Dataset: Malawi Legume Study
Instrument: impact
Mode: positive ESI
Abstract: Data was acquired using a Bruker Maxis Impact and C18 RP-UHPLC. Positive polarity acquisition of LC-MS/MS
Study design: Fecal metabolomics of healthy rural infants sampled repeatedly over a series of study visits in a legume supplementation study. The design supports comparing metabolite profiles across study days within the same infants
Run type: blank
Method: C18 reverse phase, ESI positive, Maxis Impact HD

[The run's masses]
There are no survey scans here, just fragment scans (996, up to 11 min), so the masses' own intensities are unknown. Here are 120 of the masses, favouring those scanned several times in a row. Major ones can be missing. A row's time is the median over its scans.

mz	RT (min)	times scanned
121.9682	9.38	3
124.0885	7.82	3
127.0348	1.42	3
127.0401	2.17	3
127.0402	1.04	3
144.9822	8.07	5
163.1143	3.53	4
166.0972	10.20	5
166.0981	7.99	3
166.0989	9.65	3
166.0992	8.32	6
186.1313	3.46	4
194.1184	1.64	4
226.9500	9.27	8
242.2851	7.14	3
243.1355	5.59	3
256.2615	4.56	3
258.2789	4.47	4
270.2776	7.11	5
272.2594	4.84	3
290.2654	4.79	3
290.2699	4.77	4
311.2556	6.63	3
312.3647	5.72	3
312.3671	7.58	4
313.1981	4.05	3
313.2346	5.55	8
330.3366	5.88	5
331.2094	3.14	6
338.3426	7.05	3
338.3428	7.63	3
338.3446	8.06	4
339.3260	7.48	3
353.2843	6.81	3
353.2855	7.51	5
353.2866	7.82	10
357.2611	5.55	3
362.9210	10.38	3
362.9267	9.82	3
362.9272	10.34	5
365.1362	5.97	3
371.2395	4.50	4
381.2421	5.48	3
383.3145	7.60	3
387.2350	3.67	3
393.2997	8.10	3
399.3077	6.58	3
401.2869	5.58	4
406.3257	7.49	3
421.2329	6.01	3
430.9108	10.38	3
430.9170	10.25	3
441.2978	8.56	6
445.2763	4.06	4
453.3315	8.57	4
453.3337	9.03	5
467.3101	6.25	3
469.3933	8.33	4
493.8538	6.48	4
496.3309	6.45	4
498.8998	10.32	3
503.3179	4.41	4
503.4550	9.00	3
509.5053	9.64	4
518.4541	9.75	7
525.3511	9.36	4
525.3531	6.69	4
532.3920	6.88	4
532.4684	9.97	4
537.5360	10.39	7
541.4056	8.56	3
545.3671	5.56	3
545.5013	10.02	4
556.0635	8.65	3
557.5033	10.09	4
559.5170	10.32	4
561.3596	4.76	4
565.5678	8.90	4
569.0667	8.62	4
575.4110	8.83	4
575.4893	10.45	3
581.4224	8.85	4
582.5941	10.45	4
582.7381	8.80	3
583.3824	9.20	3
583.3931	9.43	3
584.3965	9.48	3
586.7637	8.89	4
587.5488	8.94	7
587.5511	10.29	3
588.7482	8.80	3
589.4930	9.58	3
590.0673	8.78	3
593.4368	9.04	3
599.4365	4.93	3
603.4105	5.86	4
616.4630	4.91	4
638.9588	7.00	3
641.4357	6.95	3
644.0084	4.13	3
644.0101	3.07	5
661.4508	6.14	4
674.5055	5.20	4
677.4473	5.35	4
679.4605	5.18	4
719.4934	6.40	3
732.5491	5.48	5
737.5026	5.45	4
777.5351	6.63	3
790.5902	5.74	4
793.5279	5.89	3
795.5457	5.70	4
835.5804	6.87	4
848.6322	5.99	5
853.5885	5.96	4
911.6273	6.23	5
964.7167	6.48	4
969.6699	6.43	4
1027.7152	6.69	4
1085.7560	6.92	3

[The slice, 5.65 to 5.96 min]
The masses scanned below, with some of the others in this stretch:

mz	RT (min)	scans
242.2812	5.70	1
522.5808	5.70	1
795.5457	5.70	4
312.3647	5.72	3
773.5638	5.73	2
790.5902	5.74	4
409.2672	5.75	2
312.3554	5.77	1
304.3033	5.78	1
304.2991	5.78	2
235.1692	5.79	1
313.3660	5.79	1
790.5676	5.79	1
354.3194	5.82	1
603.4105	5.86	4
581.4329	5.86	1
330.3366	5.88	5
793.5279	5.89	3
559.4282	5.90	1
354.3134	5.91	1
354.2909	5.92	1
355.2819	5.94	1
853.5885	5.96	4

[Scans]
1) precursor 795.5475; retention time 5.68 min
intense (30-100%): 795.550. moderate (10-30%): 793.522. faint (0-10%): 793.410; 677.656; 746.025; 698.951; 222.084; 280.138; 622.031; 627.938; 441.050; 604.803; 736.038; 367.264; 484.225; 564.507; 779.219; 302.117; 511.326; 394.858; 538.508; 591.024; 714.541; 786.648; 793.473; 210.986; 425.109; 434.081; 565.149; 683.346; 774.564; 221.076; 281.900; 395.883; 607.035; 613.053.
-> Best ion formula, uncertain: C39H80NaO14+. This ion alone may not settle the call.

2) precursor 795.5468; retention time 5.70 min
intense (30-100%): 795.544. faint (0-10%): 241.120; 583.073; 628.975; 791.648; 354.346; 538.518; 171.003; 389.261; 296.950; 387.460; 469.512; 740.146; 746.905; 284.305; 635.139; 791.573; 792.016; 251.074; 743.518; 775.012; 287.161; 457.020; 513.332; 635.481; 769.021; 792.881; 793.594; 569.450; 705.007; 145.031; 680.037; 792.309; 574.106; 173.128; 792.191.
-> Best ion formula, uncertain: C39H80NaO14+. This ion alone may not settle the call.

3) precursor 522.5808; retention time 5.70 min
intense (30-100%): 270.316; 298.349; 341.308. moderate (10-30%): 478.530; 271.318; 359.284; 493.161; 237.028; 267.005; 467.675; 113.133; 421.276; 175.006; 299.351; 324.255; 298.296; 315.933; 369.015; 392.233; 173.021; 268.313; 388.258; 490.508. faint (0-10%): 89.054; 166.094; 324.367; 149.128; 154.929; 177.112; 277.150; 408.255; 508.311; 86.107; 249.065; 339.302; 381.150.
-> Low-mass fragments fit 149.128 C6H17N2O2+, 113.133 C8H17+. No confident formula. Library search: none.

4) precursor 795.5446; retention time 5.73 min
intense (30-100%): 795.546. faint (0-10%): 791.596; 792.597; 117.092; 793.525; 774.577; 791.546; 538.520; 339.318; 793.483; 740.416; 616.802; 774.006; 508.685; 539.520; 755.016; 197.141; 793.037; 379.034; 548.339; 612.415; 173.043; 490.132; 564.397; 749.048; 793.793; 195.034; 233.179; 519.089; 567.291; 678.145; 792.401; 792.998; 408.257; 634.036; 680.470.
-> The ion is C39H80NaO14+. This ion alone may not settle the call.

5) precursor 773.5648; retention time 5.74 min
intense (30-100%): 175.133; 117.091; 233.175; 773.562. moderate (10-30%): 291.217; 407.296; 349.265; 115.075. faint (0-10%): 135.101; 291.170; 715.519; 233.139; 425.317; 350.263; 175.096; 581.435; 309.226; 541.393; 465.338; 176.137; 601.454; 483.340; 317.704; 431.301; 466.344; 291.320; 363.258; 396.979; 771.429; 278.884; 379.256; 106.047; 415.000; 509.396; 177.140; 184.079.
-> Tentatively CC(O)COC(C)COC(C)COC(C)COC(C)COC(C)COC(C)COC(C)COC(C)COC(C)COC(C)COC(C)COC(C)CO (C39H80O14, [M+H]+). Class: Organooxygen compounds.
Ranked candidates for C39H80O14 [M+H]+:
- CC(O)COC(C)COC(C)COC(C)COC(C)COC(C)COC(C)COC(C)COC(C)COC(C)COC(C)COC(C)COC(C)CO 0.65
- none of these 0.35
Assigned peaks:
- m/z 115.075 C6H11O2+
- m/z 117.091 C6H13O2+
- m/z 135.101 C6H15O3+
- m/z 175.096 C8H15O4+
- m/z 175.133 C9H19O3+
- m/z 233.139 C11H21O5+
- m/z 233.175 C12H25O4+
- m/z 291.217 C15H31O5+
- m/z 309.226 C15H33O6+
- m/z 407.296 C28H39O2+
- m/z 541.393 C27H57O10+
- m/z 715.519 C36H75O13+
- m/z 773.562 C39H81O14+ precursor

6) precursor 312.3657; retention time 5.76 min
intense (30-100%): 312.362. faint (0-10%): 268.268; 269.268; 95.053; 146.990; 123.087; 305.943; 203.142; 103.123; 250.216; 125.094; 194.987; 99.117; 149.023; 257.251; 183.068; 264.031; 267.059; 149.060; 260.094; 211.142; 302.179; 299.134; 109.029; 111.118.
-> Low-mass fragments fit 109.029 C6H5O2+, 103.123 C5H15N2+, 99.117 C7H15+. No confident formula. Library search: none.

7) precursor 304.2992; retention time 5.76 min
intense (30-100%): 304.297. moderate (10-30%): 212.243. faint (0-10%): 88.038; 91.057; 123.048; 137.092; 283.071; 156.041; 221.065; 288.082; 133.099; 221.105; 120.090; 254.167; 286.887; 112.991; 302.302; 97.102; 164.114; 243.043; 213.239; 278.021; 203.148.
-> Best ion formula, uncertain: C21H38N+.

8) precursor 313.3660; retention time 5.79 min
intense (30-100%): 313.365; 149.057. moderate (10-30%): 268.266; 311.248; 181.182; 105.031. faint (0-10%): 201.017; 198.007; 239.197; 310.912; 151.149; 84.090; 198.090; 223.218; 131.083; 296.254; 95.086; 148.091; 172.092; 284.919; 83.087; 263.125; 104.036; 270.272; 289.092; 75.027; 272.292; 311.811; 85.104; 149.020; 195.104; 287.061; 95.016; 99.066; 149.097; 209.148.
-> Low-mass fragments fit 99.066 C3H7N4+, 95.086 C7H11+, 83.087 C6H11+. No confident formula. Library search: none.

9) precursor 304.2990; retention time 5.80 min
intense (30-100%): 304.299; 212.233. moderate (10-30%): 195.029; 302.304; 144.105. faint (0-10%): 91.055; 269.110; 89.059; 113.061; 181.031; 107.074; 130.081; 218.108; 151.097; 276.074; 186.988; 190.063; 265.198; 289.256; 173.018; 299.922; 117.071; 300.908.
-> Best ion formula, uncertain: C21H38N+.

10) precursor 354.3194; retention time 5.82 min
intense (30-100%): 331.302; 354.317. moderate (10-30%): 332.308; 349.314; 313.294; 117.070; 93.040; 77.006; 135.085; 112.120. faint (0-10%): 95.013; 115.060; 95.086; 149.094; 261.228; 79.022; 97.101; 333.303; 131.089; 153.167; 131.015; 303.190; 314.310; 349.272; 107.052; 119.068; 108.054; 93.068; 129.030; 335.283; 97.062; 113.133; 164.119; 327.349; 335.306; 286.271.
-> Low-mass fragments fit 117.070 C9H9+, 113.133 C8H17+, 97.101 C7H13+, 95.086 C7H11+, 95.013 C5H3O2+. No confident formula. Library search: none.

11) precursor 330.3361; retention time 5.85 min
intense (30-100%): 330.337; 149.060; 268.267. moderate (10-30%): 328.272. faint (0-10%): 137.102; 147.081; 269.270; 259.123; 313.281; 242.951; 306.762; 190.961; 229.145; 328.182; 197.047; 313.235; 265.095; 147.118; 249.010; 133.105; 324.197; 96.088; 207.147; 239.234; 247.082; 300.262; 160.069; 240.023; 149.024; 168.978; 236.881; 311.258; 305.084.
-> Best ion formula, uncertain: C20H44NO2+. A better scan would help confirm this.

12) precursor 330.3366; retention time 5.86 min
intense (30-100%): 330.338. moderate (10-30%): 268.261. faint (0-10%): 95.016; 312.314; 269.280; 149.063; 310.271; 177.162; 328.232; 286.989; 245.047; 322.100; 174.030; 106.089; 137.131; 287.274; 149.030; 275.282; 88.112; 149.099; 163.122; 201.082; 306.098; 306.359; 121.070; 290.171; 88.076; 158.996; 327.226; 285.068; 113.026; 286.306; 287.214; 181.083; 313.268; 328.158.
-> Best ion formula, uncertain: C20H44NO2+.

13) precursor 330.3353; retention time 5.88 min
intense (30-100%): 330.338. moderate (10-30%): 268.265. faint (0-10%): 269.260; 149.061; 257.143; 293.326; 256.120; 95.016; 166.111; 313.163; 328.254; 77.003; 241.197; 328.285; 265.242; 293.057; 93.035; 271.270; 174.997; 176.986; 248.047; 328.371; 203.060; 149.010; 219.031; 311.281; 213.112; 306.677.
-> Best ion formula, uncertain: C20H44NO2+. A better scan would help confirm this.

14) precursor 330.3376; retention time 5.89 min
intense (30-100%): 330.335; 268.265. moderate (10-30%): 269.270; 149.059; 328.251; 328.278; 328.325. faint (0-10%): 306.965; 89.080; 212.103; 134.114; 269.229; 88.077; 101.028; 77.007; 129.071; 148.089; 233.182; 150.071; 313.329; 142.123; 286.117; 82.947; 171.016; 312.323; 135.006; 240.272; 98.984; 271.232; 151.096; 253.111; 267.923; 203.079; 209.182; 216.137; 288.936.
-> Best ion formula, uncertain: C20H44NO2+.

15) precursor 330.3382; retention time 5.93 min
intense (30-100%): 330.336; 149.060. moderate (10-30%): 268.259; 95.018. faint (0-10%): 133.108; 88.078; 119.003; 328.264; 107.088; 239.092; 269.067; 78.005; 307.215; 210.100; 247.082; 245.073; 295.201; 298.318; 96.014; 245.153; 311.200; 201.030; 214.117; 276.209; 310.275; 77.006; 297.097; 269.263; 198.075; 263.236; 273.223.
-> Best ion formula, uncertain: C20H44NO2+. A better scan would help confirm this.

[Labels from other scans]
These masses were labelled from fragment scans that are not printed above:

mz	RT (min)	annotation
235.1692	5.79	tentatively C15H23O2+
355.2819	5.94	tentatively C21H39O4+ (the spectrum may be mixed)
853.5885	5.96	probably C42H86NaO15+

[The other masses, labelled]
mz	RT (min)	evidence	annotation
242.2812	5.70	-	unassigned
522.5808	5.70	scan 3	unassigned
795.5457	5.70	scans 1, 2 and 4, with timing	probably [M+Na]+ of the molecule that gives 773.5638 (C39H80O14), usually a lab contaminant
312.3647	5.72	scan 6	unassigned
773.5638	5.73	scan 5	tentatively CC(O)COC(C)COC(C)COC(C)COC(C)COC(C)COC(C)COC(C)COC(C)COC(C)COC(C)COC(C)COC(C)CO, C39H80O14 [M+H]+, usually a lab contaminant
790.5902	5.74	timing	probably [M+NH4]+ of the molecule that gives 773.5638 (C39H80O14), usually a lab contaminant
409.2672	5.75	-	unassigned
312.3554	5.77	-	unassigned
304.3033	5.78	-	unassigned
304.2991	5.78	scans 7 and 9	tentatively C21H38N+
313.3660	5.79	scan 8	unassigned
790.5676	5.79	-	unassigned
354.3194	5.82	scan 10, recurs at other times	unassigned (perhaps background, or a peak's tail)
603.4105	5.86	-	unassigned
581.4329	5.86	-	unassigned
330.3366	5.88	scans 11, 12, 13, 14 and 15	tentatively C20H44NO2+
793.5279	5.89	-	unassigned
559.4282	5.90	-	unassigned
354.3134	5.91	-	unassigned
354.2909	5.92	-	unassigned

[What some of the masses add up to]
- At 5.73 min, 3 masses probably come from one molecule, tentatively CC(O)COC(C)COC(C)COC(C)COC(C)COC(C)COC(C)COC(C)COC(C)COC(C)COC(C)COC(C)COC(C)CO (C39H80O14), usually a lab contaminant: 773.5638 [M+H]+, 795.5457 [M+Na]+ and 790.5902 [M+NH4]+.